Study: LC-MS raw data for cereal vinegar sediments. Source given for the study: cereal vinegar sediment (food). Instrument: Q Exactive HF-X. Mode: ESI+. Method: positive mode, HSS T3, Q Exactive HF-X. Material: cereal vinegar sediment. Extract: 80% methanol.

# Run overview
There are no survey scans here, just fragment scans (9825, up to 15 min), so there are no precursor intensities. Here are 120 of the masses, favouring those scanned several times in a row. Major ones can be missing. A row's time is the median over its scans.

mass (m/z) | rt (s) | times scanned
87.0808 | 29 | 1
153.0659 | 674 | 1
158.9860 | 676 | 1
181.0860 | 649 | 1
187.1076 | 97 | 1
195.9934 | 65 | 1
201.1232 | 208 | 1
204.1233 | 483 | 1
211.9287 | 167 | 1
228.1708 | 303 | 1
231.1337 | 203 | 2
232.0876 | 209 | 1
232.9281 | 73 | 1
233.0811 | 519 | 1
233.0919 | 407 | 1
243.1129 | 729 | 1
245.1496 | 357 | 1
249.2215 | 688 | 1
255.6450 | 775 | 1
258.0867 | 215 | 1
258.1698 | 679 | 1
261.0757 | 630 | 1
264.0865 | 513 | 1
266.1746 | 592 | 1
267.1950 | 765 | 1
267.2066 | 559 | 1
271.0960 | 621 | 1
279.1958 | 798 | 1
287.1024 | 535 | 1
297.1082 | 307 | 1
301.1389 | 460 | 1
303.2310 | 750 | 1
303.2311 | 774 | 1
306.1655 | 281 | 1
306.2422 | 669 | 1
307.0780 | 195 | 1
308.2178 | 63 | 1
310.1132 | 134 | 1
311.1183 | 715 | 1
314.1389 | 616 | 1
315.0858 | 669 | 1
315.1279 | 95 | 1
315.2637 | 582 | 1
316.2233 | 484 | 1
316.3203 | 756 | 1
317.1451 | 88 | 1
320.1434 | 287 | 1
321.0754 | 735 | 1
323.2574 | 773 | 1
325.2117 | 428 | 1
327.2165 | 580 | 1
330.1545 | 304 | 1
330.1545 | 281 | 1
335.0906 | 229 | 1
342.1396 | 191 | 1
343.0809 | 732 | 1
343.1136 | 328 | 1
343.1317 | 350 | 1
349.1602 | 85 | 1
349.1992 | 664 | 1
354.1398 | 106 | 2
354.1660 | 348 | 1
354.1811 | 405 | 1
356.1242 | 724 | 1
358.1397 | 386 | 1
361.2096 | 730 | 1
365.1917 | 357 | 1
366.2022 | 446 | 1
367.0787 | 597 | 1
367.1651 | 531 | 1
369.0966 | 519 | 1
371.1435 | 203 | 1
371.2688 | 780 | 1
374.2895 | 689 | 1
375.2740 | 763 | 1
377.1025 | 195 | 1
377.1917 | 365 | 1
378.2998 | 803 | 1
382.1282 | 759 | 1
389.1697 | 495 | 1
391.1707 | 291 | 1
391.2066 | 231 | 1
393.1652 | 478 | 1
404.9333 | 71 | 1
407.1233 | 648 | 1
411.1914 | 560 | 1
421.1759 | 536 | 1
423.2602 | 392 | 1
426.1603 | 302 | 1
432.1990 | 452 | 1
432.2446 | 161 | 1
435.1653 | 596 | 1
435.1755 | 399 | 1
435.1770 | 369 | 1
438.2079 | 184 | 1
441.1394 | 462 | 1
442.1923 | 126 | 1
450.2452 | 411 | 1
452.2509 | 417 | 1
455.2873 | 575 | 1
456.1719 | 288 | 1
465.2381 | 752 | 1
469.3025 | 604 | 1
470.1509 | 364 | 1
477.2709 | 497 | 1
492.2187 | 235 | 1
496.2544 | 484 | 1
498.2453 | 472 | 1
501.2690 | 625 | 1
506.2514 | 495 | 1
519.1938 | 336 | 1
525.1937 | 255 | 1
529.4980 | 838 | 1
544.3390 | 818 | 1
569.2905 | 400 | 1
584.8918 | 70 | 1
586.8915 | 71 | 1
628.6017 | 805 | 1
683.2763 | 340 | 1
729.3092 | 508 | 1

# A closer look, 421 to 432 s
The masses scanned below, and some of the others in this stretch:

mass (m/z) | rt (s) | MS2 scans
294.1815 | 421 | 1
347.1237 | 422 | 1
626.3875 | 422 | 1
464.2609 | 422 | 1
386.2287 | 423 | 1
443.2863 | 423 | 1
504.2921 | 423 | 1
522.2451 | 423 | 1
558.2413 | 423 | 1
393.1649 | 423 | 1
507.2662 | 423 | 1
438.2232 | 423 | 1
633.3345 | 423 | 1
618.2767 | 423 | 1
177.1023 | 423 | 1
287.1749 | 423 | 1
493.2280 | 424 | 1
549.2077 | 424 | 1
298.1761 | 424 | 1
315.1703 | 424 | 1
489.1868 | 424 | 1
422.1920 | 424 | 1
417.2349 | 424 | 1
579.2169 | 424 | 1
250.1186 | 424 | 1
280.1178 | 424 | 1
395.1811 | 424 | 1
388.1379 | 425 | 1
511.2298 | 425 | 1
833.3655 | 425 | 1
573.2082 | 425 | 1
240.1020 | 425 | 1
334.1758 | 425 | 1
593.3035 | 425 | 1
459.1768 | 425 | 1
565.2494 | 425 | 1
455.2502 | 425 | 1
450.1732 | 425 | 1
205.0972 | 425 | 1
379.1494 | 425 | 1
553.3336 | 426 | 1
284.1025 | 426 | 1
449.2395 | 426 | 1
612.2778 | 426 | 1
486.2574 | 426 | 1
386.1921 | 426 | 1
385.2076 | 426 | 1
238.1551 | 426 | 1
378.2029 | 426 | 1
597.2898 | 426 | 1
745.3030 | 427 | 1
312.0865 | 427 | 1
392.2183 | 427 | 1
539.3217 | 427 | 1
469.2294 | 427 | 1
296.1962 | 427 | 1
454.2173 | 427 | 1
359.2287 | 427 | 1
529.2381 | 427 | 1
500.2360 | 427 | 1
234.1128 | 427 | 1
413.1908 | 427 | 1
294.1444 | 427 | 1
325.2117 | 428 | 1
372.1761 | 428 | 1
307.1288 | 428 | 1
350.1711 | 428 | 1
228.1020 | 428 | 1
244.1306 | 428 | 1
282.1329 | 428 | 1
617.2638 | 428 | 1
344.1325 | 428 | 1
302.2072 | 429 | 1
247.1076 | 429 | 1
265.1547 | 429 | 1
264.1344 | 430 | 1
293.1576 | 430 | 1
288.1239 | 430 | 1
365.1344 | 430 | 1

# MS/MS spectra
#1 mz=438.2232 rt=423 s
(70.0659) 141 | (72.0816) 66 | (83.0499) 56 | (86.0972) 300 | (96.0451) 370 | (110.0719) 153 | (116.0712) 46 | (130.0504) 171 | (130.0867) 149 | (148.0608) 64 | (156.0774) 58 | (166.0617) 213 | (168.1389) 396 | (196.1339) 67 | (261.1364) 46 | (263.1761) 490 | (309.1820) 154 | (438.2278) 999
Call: Neutral losses: C5H7NO3 to 309.1820. Peaks explained: 263.1761 C15H23N2O2+, 168.1389 C10H18NO+, 96.0451 C5H6NO+, 86.0972 C5H12N+. Ion formula probably C21H32N3O7+.

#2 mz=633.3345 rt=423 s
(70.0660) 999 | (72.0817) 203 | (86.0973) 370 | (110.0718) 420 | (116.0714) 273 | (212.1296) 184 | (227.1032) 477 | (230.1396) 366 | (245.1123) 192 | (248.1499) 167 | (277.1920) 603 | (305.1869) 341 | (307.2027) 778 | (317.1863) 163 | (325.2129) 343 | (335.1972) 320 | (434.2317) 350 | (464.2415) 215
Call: Ion formula probably C29H45N8O8+. Another ion of the same compound would help confirm this.

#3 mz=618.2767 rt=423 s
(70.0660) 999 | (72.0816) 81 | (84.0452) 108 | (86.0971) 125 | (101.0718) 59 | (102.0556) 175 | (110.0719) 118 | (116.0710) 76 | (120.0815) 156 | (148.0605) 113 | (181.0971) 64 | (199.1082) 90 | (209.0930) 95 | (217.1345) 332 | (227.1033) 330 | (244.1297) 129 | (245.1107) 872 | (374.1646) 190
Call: Small ions: 120.0815 C8H10N+, 110.0719 C5H8N3+, 102.0556 C4H8NO2+, 86.0971 C5H12N+, 70.0660 C4H8N+. Possible markers: 120.0815 (phenylalanine immonium), 70.0660 (proline immonium).

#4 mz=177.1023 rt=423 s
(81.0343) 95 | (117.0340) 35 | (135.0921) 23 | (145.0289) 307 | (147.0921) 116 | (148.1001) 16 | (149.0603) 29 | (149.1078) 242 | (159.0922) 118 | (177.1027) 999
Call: Neutral losses: H2O to 159.0922, CO to 149.1078, CH2O to 147.0921. Peaks explained: 159.0922 C10H11N2+, 149.1078 C9H13N2+, 147.0921 C9H11N2+, 135.0921 C8H11N2+, 117.0340 C8H5O+, 81.0343 C5H5O+. Ion C10H13N2O+, likely [M+H]+ of C10H12N2O; structure open.

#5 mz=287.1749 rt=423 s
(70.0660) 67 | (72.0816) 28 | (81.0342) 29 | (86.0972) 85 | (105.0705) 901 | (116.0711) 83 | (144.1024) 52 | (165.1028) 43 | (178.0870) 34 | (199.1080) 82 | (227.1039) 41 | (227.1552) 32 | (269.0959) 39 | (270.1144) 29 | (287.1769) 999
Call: Ion formula probably C17H23N2O2+.

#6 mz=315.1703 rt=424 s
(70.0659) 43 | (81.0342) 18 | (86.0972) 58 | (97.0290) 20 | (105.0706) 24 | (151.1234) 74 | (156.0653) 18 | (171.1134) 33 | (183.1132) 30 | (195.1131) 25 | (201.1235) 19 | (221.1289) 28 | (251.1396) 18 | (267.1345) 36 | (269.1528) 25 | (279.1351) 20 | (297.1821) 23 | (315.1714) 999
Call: Small ions: 171.1134 C8H15N2O2+, 151.1234 C9H15N2+, 105.0706 C8H9+, 86.0972 C5H12N+, 70.0659 C4H8N+. Possible markers: 86.0972 (leucine or isoleucine immonium), 70.0659 (proline immonium). Ranked ion formulas (unconfirmed): C18H23N2O3+, score 0.53. The first would be C18H22N2O3 as [M+H]+.

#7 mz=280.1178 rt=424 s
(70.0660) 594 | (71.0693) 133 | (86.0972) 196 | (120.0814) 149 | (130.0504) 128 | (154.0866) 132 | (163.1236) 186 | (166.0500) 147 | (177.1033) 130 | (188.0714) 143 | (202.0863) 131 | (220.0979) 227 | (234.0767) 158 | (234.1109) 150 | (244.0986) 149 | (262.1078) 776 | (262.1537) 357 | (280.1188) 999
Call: Ion formula C14H18NO5+; adduct and structure open.

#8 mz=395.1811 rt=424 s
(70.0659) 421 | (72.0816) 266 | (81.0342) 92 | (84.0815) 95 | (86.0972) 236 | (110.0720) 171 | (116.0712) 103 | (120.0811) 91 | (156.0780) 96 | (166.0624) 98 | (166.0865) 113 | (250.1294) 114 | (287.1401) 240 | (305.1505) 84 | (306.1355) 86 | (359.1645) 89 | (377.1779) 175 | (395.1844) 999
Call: Small ions: 116.0712 C5H10NO2+, 110.0720 C5H8N3+, 86.0972 C5H12N+, 72.0816 C4H10N+, 70.0659 C4H8N+. Possible markers: 110.0720 (histidine immonium), 86.0972 (leucine or isoleucine immonium), 70.0659 (proline immonium).

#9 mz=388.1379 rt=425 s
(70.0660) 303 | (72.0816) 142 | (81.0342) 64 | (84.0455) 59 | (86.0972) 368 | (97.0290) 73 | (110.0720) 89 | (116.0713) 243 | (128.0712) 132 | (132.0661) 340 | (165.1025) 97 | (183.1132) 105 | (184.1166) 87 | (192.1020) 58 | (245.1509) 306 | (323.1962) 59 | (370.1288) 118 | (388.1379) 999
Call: Neutral losses: H2O to 370.1288. Small ions: 132.0661 C5H10NO3+, 116.0713 C5H10NO2+, 86.0972 C5H12N+, 72.0816 C4H10N+, 70.0660 C4H8N+. Possible markers: 86.0972 (leucine or isoleucine immonium), 70.0660 (proline immonium). Ranked ion formulas (unconfirmed): C14H23N5O6P+, score 0.08.

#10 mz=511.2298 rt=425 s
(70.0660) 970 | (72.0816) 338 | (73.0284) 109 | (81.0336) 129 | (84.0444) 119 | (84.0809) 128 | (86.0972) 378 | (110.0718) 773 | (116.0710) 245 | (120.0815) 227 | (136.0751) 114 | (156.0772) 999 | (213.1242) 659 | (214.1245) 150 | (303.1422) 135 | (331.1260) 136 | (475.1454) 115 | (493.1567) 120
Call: Fragments: 156.0772 C6H10N3O2+, 110.0718 C5H8N3+, 70.0660 C4H8N+. Ion formula probably C25H31N6O6+.

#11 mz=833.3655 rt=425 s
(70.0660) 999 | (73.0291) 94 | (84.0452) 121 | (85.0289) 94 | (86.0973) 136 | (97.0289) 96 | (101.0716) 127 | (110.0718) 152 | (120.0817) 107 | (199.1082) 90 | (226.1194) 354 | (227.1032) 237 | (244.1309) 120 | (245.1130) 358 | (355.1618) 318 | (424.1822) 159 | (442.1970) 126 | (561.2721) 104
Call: Small ions: 110.0718 C5H8N3+, 101.0716 C4H9N2O+, 86.0973 C5H12N+, 84.0452 C4H6NO+, 70.0660 C4H8N+. Possible markers: 110.0718 (histidine immonium), 70.0660 (proline immonium).

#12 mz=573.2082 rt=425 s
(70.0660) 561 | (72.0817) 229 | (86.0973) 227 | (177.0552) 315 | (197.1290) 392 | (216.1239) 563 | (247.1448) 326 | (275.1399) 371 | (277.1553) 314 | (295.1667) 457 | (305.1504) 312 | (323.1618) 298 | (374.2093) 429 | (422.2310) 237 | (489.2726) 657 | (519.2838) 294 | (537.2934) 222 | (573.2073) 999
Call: Small ions: 86.0973 C5H12N+, 72.0817 C4H10N+, 70.0660 C4H8N+. Possible markers: 86.0973 (leucine or isoleucine immonium), 70.0660 (proline immonium).

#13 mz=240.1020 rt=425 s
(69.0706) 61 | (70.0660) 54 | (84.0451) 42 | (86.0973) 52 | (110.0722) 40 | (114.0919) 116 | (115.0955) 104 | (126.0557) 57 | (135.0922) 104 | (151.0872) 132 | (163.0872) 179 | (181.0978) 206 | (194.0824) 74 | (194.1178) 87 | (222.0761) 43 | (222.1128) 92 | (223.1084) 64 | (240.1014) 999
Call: Small ions: 135.0922 C8H11N2+, 126.0557 C6H8NO2+, 114.0919 C6H12NO+, 70.0660 C4H8N+, 69.0706 C5H9+. Possible markers: 70.0660 (proline immonium).

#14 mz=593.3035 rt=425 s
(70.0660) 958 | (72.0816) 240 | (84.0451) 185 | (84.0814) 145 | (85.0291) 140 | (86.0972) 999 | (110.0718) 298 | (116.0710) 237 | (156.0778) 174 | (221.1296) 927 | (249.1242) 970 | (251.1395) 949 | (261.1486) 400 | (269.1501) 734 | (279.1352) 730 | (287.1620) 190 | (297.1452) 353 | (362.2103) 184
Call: Small ions: 116.0710 C5H10NO2+, 110.0718 C5H8N3+, 86.0972 C5H12N+, 72.0816 C4H10N+, 70.0660 C4H8N+. Possible markers: 110.0718 (histidine immonium), 86.0972 (leucine or isoleucine immonium), 70.0660 (proline immonium).

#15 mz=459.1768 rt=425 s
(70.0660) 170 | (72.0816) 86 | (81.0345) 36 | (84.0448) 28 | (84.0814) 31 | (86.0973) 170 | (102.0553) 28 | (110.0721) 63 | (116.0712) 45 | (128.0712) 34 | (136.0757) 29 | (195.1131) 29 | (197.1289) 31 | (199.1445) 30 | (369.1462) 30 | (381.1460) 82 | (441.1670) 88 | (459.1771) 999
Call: Small ions: 116.0712 C5H10NO2+, 86.0973 C5H12N+, 72.0816 C4H10N+, 70.0660 C4H8N+. Possible markers: 86.0973 (leucine or isoleucine immonium), 70.0660 (proline immonium). Ranked ion formulas (unconfirmed): C23H27N2O8+, score 0.55. The first would be C23H26N2O8 as [M+H]+.

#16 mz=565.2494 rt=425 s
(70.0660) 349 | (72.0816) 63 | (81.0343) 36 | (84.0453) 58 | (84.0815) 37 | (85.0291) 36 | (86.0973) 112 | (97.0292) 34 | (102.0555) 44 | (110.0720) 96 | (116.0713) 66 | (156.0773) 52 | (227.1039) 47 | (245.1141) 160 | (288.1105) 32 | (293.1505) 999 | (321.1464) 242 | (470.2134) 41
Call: Small ions: 116.0713 C5H10NO2+, 110.0720 C5H8N3+, 86.0973 C5H12N+, 72.0816 C4H10N+, 70.0660 C4H8N+. Possible markers: 70.0660 (proline immonium).

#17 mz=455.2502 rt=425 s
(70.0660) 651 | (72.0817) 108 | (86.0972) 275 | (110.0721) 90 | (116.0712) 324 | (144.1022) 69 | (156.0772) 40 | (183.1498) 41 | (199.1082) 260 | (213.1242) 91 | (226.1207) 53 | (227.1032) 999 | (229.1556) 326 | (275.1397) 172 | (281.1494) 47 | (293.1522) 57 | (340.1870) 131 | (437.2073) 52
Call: Ion C21H35N4O7+, likely [M+H]+ of C21H34N4O7; structure open. Class: Polypeptides.

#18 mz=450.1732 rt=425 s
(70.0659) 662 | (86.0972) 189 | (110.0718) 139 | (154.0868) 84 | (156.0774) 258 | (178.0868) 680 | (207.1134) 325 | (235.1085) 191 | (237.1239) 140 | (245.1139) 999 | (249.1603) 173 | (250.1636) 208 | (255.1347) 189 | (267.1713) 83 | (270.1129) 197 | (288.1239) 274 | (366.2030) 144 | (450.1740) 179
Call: Small ions: 156.0774 C6H10N3O2+, 154.0868 C8H12NO2+, 110.0718 C5H8N3+, 86.0972 C5H12N+, 70.0659 C4H8N+. Possible markers: 86.0972 (leucine or isoleucine immonium), 70.0659 (proline immonium). Ranked ion formulas (unconfirmed): C18H24N7O7+, score 0.15.

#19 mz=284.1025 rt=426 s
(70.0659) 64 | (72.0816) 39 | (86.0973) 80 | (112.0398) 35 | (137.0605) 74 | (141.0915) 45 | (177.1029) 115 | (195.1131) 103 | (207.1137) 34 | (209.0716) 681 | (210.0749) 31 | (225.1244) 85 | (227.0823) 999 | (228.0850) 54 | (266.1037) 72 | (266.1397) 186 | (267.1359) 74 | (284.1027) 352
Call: Neutral losses: C2H5NO2 to 209.0716. Assigned ions: 227.0823 C13H11N2O2+, 209.0716 C13H9N2O+, 137.0605 C8H9O2+. Ion formula probably C15H14N3O3+.

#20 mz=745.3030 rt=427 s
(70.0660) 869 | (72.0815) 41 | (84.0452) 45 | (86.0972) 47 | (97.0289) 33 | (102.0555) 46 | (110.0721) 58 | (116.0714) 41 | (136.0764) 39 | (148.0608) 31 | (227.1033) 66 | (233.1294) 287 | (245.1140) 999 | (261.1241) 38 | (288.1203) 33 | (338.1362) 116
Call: Small ions: 110.0721 C5H8N3+, 70.0660 C4H8N+. Possible markers: 70.0660 (proline immonium). Ranked ion formulas (unconfirmed): C33H49N2O17+, score 0.25.

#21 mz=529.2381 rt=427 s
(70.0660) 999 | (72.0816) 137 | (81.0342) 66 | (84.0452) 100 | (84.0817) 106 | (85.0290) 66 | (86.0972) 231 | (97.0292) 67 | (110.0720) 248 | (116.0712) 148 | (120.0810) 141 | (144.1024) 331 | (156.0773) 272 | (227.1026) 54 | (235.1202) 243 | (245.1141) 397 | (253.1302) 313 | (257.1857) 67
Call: Small ions: 156.0773 C6H10N3O2+, 144.1024 C7H14NO2+, 110.0720 C5H8N3+, 86.0972 C5H12N+, 70.0660 C4H8N+. Possible markers: 110.0720 (histidine immonium), 86.0972 (leucine or isoleucine immonium), 70.0660 (proline immonium).

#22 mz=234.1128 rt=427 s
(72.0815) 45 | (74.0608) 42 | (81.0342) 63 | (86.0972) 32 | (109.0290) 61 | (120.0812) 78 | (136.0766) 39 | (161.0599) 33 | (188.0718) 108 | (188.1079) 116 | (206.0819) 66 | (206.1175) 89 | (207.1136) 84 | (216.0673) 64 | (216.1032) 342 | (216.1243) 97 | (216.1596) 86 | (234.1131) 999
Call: Peaks explained: 216.1032 C13H14NO2+, 188.1079 C12H14NO+, 188.0718 C11H10NO2+. Ion formula C13H16NO3+; adduct and structure open.

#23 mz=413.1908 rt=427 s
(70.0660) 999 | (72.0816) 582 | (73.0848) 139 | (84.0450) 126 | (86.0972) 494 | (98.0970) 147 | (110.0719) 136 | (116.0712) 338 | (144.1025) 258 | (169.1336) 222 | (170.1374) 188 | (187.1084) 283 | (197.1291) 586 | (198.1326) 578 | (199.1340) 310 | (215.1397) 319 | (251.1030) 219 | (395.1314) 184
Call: Small ions: 144.1025 C7H14NO2+, 116.0712 C5H10NO2+, 86.0972 C5H12N+, 72.0816 C4H10N+, 70.0660 C4H8N+. Possible markers: 86.0972 (leucine or isoleucine immonium), 70.0660 (proline immonium). Ranked ion formulas (unconfirmed): C19H29N2O8+, score 0.11.

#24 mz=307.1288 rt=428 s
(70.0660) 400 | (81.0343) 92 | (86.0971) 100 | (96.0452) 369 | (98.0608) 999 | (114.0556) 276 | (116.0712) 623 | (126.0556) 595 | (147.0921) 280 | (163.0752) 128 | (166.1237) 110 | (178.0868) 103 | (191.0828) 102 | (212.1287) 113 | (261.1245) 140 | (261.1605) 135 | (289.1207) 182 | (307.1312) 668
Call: Assigned ions: 126.0556 C6H8NO2+, 116.0712 C5H10NO2+, 98.0608 C5H8NO+, 70.0660 C4H8N+. Ion formula C15H19N2O5+; adduct and structure open.

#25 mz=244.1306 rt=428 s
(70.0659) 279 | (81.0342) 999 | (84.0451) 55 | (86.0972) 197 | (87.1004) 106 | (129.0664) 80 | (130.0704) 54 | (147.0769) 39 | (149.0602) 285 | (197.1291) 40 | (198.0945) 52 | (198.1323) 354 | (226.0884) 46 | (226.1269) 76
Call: Small ions: 129.0664 C5H9N2O2+, 86.0972 C5H12N+, 84.0451 C4H6NO+, 81.0342 C5H5O+, 70.0659 C4H8N+. Possible markers: 86.0972 (leucine or isoleucine immonium), 70.0659 (proline immonium).

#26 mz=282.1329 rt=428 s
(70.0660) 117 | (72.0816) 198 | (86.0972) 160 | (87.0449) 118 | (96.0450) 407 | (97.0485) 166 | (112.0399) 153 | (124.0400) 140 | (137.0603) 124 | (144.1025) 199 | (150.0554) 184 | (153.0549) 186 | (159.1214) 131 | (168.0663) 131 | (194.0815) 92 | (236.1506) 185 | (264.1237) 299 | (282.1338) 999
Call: Ion formula probably C14H20NO5+.

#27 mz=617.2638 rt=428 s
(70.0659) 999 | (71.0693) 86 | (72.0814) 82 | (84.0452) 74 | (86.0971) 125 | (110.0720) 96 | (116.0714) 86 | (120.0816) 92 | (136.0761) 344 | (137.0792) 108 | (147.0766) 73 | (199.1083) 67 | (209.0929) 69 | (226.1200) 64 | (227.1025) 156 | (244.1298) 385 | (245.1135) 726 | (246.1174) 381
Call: Small ions: 136.0761 C8H10NO+, 120.0816 C8H10N+, 110.0720 C5H8N3+, 86.0971 C5H12N+, 70.0659 C4H8N+. Possible markers: 136.0761 (tyrosine immonium), 70.0659 (proline immonium).

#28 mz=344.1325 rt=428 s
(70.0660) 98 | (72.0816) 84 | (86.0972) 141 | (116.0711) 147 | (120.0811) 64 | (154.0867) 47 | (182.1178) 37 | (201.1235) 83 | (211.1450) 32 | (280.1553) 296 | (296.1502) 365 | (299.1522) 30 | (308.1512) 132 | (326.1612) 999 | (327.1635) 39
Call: Small ions: 120.0811 C8H10N+, 116.0711 C5H10NO2+, 86.0972 C5H12N+, 72.0816 C4H10N+, 70.0660 C4H8N+.

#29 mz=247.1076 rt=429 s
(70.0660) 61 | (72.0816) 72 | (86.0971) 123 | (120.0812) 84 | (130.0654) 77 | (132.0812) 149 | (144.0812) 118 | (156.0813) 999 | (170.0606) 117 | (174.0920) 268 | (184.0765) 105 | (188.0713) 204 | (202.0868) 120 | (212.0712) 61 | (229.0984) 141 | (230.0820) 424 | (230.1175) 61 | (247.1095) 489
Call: Fragments: 230.0820 C13H12NO3+, 156.0813 C11H10N+. Ion formula C13H15N2O3+; adduct and structure open. May be an in-source fragment.

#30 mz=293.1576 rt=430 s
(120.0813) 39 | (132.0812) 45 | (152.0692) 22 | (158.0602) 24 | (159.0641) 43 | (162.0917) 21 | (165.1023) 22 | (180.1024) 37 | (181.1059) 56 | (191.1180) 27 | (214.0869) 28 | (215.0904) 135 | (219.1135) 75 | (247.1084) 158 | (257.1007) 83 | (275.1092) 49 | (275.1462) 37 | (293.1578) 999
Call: Small ions: 120.0813 C8H10N+. Possible markers: 120.0813 (phenylalanine immonium).

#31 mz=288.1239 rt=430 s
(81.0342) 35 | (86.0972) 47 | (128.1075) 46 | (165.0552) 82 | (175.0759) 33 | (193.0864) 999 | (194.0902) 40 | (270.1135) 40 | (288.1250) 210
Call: Ion formula probably C16H18NO4+. This scan alone may not settle the call.

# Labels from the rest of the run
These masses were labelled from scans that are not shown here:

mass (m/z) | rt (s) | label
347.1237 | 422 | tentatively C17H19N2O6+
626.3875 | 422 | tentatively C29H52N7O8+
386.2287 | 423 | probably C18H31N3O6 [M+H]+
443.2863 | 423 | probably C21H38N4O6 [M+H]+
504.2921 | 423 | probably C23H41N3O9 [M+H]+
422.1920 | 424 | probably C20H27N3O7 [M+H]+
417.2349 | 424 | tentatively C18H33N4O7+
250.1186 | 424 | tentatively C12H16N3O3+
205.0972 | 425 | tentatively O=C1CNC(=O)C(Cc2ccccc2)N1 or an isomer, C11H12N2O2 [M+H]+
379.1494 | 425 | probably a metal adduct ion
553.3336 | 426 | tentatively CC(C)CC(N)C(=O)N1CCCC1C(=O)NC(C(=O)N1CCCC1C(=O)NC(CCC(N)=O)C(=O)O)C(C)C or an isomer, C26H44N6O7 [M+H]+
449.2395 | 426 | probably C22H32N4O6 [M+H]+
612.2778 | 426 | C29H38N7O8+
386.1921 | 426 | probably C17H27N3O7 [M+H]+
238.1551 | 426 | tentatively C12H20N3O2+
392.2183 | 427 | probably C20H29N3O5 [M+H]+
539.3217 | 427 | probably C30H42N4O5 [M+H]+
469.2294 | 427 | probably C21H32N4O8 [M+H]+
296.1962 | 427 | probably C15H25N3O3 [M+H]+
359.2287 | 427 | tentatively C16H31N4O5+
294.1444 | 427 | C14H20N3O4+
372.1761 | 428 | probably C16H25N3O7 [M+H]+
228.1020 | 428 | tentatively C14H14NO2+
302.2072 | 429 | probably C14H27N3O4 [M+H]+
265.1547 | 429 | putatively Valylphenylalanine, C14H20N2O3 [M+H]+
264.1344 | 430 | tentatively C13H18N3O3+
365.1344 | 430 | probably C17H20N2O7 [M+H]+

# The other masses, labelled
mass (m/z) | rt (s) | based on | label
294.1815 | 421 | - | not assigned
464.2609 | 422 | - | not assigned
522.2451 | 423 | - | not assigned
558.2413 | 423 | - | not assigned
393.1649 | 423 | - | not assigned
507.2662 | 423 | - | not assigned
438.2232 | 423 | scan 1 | tentatively C21H32N3O7+
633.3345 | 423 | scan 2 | tentatively C29H45N8O8+
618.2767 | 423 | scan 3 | not assigned
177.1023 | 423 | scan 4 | probably C10H12N2O [M+H]+
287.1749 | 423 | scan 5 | tentatively C17H23N2O2+
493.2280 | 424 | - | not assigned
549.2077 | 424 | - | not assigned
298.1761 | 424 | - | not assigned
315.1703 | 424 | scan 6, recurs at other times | not assigned (perhaps background, or a peak's tail)
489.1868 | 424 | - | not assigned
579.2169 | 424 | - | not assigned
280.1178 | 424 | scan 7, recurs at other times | C14H18NO5+ (perhaps background, or a peak's tail)
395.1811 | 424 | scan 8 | not assigned
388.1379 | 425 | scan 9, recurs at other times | not assigned (perhaps background, or a peak's tail)
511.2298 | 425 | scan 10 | tentatively C25H31N6O6+
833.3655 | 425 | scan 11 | not assigned
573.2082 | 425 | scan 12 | not assigned
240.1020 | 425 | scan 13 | not assigned
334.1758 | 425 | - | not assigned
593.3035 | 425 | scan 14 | not assigned
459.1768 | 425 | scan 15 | not assigned
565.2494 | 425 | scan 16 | not assigned
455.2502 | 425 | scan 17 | probably C21H34N4O7 [M+H]+
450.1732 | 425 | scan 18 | not assigned
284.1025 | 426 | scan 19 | tentatively C15H14N3O3+
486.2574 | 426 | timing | probably [M+NH4]+ of the molecule that gives 469.2294 (C21H32N4O8)
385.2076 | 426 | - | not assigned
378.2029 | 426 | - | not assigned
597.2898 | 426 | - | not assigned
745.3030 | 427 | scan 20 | not assigned
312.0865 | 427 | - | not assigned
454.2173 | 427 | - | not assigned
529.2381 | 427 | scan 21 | not assigned
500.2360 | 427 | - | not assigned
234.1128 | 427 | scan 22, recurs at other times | C13H16NO3+ (perhaps background, or a peak's tail)
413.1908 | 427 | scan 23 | not assigned
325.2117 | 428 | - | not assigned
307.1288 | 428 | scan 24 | C15H19N2O5+
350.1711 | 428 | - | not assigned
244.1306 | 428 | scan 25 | not assigned
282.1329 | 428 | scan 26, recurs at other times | tentatively C14H20NO5+ (perhaps background, or a peak's tail)
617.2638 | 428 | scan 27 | not assigned
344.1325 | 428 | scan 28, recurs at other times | not assigned (perhaps background, or a peak's tail)
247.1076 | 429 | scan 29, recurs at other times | C13H15N2O3+ (perhaps background, or a peak's tail)
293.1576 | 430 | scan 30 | not assigned
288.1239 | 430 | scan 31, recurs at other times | tentatively C16H18NO4+ (perhaps background, or a peak's tail)

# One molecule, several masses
- At 427 s, 2 masses probably come from one molecule, C21H32N4O8: 469.2294 [M+H]+ and 486.2574 [M+NH4]+.